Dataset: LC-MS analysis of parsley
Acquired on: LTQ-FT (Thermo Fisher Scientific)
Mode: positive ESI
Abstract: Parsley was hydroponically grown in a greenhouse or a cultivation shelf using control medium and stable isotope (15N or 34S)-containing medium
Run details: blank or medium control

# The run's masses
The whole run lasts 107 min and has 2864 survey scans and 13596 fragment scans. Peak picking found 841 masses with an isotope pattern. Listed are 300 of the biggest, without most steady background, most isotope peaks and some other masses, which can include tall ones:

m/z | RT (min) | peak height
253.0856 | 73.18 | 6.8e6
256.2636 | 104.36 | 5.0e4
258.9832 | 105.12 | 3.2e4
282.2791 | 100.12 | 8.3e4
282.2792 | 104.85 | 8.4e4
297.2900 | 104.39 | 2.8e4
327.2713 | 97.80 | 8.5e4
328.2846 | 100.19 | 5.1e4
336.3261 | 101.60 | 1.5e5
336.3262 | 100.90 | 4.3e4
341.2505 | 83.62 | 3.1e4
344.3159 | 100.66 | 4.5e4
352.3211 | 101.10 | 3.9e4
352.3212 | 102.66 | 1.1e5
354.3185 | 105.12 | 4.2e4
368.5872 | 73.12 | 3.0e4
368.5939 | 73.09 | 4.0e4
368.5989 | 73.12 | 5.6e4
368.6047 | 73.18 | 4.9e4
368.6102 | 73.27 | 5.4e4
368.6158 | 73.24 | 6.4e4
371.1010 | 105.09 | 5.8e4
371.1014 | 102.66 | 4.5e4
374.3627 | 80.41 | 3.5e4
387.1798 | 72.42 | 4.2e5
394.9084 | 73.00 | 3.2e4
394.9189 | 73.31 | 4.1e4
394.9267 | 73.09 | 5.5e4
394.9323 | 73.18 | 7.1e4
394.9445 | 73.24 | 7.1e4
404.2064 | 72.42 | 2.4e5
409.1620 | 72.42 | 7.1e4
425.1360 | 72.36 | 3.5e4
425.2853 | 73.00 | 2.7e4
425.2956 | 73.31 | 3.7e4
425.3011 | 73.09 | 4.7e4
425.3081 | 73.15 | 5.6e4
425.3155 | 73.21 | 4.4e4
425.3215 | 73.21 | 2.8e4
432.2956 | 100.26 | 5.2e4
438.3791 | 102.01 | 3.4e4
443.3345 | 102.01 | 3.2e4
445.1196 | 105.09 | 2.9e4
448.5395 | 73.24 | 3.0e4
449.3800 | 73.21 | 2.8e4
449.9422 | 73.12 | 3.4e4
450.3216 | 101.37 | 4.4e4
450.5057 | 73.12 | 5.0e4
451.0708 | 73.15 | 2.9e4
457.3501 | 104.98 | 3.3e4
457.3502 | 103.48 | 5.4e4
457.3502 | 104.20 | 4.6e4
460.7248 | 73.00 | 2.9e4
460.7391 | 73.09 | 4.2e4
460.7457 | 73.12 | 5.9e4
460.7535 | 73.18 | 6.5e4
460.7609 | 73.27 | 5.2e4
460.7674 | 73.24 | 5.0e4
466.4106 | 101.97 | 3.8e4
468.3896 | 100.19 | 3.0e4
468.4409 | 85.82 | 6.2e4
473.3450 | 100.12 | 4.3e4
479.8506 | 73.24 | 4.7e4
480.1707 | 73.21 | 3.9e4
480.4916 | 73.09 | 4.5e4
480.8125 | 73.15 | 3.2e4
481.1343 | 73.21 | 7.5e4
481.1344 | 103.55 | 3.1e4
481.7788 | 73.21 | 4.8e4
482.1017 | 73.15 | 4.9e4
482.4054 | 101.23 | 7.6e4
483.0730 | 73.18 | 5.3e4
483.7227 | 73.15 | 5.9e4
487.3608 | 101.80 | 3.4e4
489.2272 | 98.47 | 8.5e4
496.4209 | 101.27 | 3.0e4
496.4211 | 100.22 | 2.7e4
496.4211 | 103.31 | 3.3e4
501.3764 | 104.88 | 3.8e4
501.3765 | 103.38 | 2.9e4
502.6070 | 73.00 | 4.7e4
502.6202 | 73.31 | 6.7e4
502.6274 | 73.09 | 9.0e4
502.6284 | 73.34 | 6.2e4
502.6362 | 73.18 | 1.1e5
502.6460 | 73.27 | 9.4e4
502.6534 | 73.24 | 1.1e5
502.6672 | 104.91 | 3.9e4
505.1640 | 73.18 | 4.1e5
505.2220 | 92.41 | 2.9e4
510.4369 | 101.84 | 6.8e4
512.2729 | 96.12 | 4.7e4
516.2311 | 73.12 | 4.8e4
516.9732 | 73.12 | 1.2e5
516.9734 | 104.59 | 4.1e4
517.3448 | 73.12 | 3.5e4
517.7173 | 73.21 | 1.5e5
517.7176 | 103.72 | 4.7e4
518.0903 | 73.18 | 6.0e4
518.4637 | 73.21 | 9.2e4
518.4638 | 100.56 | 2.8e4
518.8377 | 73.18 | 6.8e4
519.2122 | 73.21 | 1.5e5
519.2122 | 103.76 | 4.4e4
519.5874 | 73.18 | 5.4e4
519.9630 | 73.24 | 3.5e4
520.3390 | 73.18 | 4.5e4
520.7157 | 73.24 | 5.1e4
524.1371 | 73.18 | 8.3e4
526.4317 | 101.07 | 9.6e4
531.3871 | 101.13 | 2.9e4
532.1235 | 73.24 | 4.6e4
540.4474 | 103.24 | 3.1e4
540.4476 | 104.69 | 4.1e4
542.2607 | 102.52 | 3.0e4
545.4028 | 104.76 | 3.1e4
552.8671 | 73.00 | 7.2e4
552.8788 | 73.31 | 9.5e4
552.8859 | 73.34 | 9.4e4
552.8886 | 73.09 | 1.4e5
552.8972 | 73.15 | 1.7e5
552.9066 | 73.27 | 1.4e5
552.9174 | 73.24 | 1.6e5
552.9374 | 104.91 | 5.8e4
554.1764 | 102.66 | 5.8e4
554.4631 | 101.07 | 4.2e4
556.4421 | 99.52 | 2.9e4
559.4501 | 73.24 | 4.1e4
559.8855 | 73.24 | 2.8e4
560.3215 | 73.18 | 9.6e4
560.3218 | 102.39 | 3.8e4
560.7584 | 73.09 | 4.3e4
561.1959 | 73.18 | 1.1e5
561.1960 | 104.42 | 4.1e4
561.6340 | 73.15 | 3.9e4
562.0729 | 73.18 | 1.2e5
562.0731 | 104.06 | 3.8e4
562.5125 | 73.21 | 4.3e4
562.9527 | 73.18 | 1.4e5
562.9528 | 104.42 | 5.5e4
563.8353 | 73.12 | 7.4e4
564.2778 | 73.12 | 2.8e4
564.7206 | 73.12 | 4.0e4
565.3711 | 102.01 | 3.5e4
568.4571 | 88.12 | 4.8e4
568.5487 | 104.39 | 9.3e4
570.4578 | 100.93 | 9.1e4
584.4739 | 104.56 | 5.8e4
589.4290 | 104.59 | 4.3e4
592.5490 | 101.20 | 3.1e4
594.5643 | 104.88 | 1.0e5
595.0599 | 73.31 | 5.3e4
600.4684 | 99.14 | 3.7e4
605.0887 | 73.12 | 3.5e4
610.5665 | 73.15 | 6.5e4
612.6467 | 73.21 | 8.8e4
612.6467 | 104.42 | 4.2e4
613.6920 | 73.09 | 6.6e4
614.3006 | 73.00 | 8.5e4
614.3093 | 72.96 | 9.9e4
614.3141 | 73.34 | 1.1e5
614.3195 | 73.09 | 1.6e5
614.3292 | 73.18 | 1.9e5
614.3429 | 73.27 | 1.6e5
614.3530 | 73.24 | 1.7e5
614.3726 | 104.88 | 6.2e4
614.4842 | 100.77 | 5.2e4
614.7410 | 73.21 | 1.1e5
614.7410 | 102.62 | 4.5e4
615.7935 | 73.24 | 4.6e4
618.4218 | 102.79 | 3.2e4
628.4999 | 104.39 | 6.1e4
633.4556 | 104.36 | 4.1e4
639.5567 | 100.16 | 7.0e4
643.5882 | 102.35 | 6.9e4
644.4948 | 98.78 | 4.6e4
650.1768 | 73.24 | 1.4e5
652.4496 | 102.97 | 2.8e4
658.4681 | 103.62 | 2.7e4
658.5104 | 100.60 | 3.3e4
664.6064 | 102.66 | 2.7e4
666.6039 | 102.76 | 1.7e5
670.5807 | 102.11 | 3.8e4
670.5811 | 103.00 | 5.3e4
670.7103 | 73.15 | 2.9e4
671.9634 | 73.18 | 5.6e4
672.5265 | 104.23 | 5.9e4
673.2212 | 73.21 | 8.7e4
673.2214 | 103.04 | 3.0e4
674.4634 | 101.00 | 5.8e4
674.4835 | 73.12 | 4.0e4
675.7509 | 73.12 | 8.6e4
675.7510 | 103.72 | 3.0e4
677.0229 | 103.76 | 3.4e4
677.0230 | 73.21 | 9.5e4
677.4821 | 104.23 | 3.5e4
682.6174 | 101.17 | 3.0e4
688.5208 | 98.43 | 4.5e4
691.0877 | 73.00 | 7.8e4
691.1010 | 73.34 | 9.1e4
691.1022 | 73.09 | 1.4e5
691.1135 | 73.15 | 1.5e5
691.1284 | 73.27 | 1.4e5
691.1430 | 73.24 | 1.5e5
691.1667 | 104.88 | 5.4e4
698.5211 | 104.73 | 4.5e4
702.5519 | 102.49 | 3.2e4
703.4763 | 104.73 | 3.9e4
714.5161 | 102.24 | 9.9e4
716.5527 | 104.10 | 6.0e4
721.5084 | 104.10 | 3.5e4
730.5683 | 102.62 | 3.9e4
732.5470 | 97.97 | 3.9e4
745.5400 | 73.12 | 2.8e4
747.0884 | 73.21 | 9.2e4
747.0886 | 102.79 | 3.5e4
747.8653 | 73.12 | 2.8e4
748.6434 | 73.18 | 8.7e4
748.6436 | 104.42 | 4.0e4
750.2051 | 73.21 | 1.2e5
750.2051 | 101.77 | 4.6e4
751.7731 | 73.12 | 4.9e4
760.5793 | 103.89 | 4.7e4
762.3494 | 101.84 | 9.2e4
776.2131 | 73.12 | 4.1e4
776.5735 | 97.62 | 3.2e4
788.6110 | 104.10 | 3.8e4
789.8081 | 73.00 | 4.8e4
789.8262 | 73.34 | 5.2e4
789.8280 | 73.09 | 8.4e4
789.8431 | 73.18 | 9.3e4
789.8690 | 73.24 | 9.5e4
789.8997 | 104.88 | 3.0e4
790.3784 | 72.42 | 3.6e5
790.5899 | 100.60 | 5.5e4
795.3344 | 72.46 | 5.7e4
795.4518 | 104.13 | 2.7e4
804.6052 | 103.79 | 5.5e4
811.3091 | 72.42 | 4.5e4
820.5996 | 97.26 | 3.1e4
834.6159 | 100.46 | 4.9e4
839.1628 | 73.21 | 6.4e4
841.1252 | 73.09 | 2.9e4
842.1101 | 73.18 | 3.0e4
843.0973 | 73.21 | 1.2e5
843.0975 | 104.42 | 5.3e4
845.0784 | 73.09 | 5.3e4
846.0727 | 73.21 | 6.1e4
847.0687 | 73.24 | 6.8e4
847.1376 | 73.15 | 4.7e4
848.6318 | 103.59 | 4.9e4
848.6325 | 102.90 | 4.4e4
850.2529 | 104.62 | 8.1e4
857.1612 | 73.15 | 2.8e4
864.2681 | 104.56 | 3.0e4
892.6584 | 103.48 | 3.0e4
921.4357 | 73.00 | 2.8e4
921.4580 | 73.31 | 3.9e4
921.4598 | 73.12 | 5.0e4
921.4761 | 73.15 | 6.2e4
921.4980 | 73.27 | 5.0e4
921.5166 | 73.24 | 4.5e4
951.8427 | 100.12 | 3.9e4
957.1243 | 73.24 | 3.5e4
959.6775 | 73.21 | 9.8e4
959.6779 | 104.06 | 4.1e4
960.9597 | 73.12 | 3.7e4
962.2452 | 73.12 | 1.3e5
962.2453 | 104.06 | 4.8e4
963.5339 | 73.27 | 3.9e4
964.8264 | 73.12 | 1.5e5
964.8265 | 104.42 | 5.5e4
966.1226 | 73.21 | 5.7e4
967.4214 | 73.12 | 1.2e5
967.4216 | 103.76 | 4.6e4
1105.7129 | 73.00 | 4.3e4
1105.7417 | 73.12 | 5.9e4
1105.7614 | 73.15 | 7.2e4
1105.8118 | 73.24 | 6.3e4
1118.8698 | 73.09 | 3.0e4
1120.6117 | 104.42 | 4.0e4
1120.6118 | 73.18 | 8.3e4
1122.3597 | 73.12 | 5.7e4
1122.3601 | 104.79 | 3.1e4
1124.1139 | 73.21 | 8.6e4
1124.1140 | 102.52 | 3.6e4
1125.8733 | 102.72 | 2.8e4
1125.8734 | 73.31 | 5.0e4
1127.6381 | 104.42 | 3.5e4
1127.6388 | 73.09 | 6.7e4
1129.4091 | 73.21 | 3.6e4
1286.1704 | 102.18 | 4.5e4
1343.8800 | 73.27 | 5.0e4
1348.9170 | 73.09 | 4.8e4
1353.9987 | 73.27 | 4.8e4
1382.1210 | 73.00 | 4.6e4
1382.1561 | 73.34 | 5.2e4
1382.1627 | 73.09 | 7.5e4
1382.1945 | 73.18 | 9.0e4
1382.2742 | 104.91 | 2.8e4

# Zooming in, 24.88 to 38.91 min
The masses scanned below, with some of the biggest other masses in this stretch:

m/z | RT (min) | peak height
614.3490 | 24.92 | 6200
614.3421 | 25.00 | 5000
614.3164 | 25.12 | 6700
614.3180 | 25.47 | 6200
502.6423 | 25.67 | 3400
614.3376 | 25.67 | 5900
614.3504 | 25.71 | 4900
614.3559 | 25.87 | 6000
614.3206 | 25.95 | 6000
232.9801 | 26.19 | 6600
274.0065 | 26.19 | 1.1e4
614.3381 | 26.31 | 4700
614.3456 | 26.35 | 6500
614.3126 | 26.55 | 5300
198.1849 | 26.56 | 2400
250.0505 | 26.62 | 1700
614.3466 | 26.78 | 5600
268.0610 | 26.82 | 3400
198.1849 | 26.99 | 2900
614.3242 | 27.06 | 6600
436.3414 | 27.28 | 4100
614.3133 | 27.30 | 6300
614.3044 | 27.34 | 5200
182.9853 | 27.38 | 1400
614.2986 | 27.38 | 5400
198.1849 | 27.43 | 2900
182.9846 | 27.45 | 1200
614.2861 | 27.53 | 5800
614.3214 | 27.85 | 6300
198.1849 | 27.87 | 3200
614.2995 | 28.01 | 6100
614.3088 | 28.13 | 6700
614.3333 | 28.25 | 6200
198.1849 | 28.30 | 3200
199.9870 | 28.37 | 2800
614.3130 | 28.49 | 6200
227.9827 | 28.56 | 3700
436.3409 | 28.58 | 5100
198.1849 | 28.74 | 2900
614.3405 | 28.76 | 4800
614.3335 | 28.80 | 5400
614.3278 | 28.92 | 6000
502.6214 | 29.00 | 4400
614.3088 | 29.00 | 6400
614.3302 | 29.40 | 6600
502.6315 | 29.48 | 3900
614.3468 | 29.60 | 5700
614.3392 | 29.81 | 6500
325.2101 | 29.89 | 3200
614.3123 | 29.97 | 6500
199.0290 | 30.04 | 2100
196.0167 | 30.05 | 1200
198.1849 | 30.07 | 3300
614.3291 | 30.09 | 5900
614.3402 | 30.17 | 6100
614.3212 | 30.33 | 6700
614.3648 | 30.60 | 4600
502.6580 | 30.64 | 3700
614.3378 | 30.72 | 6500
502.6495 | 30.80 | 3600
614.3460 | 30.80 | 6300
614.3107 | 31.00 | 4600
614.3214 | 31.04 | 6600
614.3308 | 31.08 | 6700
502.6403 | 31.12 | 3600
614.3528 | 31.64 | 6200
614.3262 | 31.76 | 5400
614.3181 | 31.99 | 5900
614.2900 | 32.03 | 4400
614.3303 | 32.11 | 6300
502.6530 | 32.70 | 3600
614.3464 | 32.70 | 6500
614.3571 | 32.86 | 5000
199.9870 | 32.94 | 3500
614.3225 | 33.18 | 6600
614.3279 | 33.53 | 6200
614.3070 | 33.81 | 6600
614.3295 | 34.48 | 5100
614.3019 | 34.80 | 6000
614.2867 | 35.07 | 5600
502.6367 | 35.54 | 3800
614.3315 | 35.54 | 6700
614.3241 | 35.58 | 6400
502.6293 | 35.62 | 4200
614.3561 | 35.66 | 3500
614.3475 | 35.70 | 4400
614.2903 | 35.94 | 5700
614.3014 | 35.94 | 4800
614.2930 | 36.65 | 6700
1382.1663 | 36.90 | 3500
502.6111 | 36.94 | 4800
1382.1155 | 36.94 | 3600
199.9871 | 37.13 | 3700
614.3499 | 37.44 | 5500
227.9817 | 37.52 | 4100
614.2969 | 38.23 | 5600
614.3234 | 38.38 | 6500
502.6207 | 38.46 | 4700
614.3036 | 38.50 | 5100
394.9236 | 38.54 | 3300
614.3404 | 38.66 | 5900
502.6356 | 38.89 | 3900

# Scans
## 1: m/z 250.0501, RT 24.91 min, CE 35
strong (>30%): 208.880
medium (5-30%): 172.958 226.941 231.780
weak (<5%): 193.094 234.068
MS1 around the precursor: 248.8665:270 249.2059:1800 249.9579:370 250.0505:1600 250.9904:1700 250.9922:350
Reads as inorganic or metal-containing ion.

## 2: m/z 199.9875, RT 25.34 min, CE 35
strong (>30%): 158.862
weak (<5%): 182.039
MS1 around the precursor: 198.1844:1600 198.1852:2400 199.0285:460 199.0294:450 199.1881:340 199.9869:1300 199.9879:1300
Reads as inorganic or metal-containing ion. The spectrum may be mixed.

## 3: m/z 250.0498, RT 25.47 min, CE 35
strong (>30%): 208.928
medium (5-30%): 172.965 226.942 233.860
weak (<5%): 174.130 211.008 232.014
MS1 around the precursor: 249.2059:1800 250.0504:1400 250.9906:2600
Reads as inorganic or metal-containing ion.

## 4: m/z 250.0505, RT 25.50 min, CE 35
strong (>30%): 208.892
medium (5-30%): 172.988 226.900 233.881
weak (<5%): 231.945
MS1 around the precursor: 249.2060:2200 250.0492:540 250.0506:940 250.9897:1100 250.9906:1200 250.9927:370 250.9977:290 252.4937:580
Reads as inorganic or metal-containing ion.

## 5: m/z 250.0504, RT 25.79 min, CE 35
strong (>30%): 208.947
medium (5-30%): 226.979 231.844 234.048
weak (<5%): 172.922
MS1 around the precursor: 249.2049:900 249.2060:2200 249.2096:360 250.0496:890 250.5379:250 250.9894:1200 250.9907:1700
Reads as inorganic or metal-containing ion.

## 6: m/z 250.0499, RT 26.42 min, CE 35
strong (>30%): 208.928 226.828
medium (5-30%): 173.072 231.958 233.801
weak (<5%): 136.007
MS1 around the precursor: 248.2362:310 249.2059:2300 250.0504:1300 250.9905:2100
Reads as inorganic or metal-containing ion.

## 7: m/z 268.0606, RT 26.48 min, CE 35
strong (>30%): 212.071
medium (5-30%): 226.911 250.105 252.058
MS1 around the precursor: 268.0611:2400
Formula candidates: C15H10NO4+ 0.57; C12H11FNO5+ 0.08. Top candidate: [M+H]+ of C15H9NO4.

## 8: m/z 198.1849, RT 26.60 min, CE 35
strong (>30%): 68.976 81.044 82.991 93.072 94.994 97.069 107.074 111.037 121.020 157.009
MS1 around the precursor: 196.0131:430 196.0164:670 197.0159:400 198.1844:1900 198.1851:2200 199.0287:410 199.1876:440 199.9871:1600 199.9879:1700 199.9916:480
Best ion formula, uncertain: C12H24NO+. This scan alone may not settle the call. Much of the strong signal is not assigned to this ion.

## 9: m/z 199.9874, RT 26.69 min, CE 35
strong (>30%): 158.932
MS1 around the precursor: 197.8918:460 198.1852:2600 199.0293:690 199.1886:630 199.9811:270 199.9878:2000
Reads as inorganic or metal-containing ion.

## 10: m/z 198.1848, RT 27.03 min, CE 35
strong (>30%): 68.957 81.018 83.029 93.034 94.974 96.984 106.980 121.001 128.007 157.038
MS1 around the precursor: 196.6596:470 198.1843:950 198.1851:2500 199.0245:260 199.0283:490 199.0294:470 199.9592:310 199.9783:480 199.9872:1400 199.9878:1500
Best ion formula, uncertain: C12H24NO+. Much of the strong signal is not assigned to this ion.

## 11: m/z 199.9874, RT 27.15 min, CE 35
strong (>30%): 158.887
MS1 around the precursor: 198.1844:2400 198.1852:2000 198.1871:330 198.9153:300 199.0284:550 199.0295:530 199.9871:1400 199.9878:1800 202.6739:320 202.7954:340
Reads as inorganic or metal-containing ion. This scan alone may not settle the call.

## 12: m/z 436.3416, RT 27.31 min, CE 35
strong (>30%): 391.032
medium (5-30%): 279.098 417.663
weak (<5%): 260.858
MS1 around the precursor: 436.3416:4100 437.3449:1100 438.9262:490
Best ion formula, uncertain: C26H46NO4+. Much of the strong signal is not assigned to this ion.

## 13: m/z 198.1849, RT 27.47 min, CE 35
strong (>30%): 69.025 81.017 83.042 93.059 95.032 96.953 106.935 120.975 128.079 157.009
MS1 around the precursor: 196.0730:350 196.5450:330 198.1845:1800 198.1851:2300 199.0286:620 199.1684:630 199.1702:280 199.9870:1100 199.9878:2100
Best ion formula, uncertain: C12H24NO+. Much of the strong signal is not assigned to this ion.

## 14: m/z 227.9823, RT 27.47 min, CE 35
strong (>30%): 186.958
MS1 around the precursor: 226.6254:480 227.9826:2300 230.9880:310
Reads as inorganic or metal-containing ion.

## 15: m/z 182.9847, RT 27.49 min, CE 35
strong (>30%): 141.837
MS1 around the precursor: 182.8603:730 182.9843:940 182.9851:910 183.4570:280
Reads as inorganic or metal-containing ion. The spectrum may be mixed.

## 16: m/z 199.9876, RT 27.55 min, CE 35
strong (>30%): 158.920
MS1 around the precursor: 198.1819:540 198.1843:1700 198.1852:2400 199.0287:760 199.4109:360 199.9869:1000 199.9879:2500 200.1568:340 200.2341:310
Reads as inorganic or metal-containing ion.

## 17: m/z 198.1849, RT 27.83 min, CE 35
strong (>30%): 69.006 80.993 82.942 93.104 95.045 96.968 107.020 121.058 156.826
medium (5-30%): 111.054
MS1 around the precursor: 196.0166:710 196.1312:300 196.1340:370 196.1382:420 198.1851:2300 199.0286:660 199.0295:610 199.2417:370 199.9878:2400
Best ion formula, uncertain: C12H24NO+. Much of the strong signal is not assigned to this ion.

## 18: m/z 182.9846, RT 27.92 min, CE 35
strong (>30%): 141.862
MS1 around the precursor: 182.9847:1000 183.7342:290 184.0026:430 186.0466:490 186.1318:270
Reads as inorganic or metal-containing ion.

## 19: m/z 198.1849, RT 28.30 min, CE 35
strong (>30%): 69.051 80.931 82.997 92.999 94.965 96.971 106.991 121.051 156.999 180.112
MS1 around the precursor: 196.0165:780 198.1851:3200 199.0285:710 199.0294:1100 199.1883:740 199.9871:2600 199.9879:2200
Best ion formula, uncertain: C12H24NO+. This scan alone may not settle the call. Much of the strong signal is not assigned to this ion.

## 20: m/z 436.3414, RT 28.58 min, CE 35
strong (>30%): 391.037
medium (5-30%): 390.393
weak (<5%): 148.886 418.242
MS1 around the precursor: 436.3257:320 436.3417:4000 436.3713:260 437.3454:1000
Best ion formula, uncertain: C26H46NO4+. Much of the strong signal is not assigned to this ion.

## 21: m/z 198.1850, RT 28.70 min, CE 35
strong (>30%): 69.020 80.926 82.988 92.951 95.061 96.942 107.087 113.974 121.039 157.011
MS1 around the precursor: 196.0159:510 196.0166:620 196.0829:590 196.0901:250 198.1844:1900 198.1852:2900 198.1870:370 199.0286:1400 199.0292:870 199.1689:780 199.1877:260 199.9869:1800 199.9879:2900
Best ion formula, uncertain: C12H24NO+. Much of the strong signal is not assigned to this ion.

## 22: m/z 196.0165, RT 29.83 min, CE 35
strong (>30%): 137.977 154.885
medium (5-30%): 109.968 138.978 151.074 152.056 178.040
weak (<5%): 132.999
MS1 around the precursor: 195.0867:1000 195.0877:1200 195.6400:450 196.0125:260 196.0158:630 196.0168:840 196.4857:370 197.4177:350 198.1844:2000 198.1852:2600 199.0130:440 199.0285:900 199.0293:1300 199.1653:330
Reads as inorganic or metal-containing ion. The spectrum may be mixed.

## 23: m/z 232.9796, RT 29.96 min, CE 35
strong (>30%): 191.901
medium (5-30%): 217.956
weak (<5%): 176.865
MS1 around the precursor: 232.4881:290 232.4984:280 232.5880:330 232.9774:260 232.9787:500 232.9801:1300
Reads as inorganic or metal-containing ion. This scan alone may not settle the call. The spectrum may be mixed.

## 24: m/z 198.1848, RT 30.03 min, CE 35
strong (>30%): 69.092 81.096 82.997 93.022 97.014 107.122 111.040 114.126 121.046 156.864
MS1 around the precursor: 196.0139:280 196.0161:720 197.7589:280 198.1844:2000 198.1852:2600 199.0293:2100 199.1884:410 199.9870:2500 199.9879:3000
Precursor loses C3H9NO2 to 107.122.

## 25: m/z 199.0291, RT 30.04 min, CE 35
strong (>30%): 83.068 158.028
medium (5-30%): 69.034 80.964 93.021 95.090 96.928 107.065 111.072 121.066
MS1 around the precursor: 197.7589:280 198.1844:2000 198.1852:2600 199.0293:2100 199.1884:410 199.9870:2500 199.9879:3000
Low-mass fragments fit 69.034 C4H5O+.

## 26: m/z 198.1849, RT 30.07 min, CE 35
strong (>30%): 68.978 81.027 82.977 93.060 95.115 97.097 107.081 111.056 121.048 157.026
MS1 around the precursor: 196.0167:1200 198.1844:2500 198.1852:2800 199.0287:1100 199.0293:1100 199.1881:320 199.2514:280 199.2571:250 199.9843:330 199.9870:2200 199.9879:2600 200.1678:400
Best ion formula, uncertain: C12H24NO+. Much of the strong signal is not assigned to this ion. The spectrum may be mixed.

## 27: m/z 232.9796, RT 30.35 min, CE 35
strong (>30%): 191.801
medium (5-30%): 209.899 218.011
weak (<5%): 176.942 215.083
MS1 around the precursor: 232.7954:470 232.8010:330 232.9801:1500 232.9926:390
Reads as inorganic or metal-containing ion.

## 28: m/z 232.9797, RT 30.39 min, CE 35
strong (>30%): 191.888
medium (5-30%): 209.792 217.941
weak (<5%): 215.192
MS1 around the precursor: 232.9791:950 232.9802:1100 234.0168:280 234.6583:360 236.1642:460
Reads as inorganic or metal-containing ion.

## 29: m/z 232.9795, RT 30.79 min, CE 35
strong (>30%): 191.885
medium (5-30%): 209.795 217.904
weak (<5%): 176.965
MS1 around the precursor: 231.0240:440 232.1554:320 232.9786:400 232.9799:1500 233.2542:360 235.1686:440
Reads as inorganic or metal-containing ion.

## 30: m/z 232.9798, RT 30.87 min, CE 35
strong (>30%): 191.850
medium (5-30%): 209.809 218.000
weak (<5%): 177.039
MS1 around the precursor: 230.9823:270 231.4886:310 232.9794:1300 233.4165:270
Reads as inorganic or metal-containing ion. This scan alone may not settle the call.

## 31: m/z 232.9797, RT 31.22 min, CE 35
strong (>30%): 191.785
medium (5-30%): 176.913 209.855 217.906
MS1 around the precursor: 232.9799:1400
Reads as inorganic or metal-containing ion.

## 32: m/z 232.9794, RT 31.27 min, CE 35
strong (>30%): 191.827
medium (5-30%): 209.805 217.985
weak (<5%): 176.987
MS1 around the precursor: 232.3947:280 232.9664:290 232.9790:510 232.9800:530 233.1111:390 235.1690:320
Reads as inorganic or metal-containing ion. This scan alone may not settle the call. The spectrum may be mixed.

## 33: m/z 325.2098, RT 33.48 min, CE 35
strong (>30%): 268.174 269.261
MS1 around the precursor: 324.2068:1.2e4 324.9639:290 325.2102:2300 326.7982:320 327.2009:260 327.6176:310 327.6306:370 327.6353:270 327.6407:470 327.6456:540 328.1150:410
Best ion formula, uncertain: C20H26N3O+. What was isolated is the M+1 isotope of that ion.

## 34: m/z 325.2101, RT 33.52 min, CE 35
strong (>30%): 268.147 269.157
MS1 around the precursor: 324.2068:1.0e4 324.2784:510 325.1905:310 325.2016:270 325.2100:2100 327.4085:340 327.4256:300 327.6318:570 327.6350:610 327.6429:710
Best ion formula, uncertain: C20H26N3O+. What was isolated is the M+1 isotope of that ion.

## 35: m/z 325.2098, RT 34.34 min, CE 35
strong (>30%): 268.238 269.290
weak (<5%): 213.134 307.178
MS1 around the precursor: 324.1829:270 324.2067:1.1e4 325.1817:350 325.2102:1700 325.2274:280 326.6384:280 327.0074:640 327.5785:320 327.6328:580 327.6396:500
Best ion formula, uncertain: C20H26N3O+. What was isolated is the M+1 isotope of that ion.

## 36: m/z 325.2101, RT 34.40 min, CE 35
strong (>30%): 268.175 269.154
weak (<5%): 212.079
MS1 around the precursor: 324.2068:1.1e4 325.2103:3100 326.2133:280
Best ion formula, uncertain: C20H26N3O+. What was isolated is the M+1 isotope of that ion.

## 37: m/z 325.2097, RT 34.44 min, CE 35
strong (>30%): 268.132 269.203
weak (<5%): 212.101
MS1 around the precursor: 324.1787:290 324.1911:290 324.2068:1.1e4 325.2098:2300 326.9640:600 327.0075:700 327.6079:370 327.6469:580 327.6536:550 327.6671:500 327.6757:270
Best ion formula, uncertain: C20H26N3O+. What was isolated is the M+1 isotope of that ion.

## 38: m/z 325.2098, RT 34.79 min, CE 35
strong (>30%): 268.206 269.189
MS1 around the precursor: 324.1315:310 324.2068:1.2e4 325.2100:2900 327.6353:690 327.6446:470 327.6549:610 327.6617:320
Best ion formula, uncertain: C20H26N3O+. What was isolated is the M+1 isotope of that ion.

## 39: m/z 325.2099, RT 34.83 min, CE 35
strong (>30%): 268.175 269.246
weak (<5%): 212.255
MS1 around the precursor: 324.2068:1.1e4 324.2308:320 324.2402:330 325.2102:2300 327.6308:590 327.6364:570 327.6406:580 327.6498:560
Best ion formula, uncertain: C20H26N3O+. What was isolated is the M+1 isotope of that ion.

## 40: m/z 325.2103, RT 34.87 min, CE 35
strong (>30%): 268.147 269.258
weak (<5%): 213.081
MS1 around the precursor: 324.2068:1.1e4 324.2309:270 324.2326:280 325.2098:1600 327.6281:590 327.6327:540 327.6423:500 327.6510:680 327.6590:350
Best ion formula, uncertain: C20H26N3O+. What was isolated is the M+1 isotope of that ion.

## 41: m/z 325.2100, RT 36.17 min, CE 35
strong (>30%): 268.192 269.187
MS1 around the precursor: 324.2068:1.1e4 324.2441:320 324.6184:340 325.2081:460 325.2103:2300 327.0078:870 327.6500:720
Formula candidates: C15H30N2NaO4+ 0.14.

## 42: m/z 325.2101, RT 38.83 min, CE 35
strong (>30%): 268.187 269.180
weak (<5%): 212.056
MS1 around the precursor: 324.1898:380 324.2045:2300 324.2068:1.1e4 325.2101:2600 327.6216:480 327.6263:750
Best ion formula, uncertain: C20H26N3O+. What was isolated is the M+1 isotope of that ion.

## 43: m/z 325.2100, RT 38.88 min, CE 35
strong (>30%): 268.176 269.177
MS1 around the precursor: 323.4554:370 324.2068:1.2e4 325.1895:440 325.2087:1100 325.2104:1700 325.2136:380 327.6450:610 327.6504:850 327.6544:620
Best ion formula, uncertain: C20H26N3O+. What was isolated is the M+1 isotope of that ion. The spectrum may be mixed.

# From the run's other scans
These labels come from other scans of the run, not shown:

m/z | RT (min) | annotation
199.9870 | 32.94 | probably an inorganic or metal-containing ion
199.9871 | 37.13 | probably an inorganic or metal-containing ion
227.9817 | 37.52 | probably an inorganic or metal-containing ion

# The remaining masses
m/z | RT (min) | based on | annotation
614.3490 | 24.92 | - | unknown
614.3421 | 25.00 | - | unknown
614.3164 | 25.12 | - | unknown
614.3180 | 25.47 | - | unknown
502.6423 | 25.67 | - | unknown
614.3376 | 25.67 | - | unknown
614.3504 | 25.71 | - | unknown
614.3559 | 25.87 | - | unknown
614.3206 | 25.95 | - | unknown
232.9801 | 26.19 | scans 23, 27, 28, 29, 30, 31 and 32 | probably an inorganic or metal-containing ion
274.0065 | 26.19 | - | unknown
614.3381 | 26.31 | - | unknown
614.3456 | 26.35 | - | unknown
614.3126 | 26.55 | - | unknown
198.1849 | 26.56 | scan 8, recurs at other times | tentatively C12H24NO+ (the spectrum may be mixed) (perhaps background, or a peak's tail)
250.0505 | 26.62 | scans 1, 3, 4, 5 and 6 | probably an inorganic or metal-containing ion
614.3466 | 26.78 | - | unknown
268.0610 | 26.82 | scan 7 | unknown
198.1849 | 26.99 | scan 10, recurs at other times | tentatively C12H24NO+ (the spectrum may be mixed) (perhaps background, or a peak's tail)
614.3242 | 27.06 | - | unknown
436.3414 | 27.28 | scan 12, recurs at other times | tentatively C26H46NO4+ (the spectrum may be mixed) (perhaps background, or a peak's tail)
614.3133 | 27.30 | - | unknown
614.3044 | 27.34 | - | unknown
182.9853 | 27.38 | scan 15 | probably an inorganic or metal-containing ion
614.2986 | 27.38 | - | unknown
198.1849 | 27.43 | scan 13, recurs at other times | tentatively C12H24NO+ (the spectrum may be mixed) (perhaps background, or a peak's tail)
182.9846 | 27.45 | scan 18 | probably an inorganic or metal-containing ion
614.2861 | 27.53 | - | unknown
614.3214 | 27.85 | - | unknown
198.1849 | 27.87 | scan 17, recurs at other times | tentatively C12H24NO+ (the spectrum may be mixed) (perhaps background, or a peak's tail)
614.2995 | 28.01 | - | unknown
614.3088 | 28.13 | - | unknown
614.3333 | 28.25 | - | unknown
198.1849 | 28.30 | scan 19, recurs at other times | tentatively C12H24NO+ (the spectrum may be mixed) (perhaps background, or a peak's tail)
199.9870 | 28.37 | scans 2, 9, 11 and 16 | probably an inorganic or metal-containing ion
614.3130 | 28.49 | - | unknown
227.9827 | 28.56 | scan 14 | probably an inorganic or metal-containing ion
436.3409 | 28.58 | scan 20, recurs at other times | tentatively C26H46NO4+ (the spectrum may be mixed) (perhaps background, or a peak's tail)
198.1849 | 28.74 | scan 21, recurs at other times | tentatively C12H24NO+ (the spectrum may be mixed) (perhaps background, or a peak's tail)
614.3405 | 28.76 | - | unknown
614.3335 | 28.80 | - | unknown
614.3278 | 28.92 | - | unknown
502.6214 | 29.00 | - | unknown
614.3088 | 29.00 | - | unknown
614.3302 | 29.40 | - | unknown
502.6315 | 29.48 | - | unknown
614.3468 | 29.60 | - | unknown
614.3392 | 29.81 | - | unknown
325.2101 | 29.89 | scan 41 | unknown
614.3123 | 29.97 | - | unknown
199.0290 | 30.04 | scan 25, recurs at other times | unknown (perhaps background, or a peak's tail)
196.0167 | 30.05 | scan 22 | probably an inorganic or metal-containing ion
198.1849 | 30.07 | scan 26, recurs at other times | tentatively C12H24NO+ (the spectrum may be mixed) (perhaps background, or a peak's tail)
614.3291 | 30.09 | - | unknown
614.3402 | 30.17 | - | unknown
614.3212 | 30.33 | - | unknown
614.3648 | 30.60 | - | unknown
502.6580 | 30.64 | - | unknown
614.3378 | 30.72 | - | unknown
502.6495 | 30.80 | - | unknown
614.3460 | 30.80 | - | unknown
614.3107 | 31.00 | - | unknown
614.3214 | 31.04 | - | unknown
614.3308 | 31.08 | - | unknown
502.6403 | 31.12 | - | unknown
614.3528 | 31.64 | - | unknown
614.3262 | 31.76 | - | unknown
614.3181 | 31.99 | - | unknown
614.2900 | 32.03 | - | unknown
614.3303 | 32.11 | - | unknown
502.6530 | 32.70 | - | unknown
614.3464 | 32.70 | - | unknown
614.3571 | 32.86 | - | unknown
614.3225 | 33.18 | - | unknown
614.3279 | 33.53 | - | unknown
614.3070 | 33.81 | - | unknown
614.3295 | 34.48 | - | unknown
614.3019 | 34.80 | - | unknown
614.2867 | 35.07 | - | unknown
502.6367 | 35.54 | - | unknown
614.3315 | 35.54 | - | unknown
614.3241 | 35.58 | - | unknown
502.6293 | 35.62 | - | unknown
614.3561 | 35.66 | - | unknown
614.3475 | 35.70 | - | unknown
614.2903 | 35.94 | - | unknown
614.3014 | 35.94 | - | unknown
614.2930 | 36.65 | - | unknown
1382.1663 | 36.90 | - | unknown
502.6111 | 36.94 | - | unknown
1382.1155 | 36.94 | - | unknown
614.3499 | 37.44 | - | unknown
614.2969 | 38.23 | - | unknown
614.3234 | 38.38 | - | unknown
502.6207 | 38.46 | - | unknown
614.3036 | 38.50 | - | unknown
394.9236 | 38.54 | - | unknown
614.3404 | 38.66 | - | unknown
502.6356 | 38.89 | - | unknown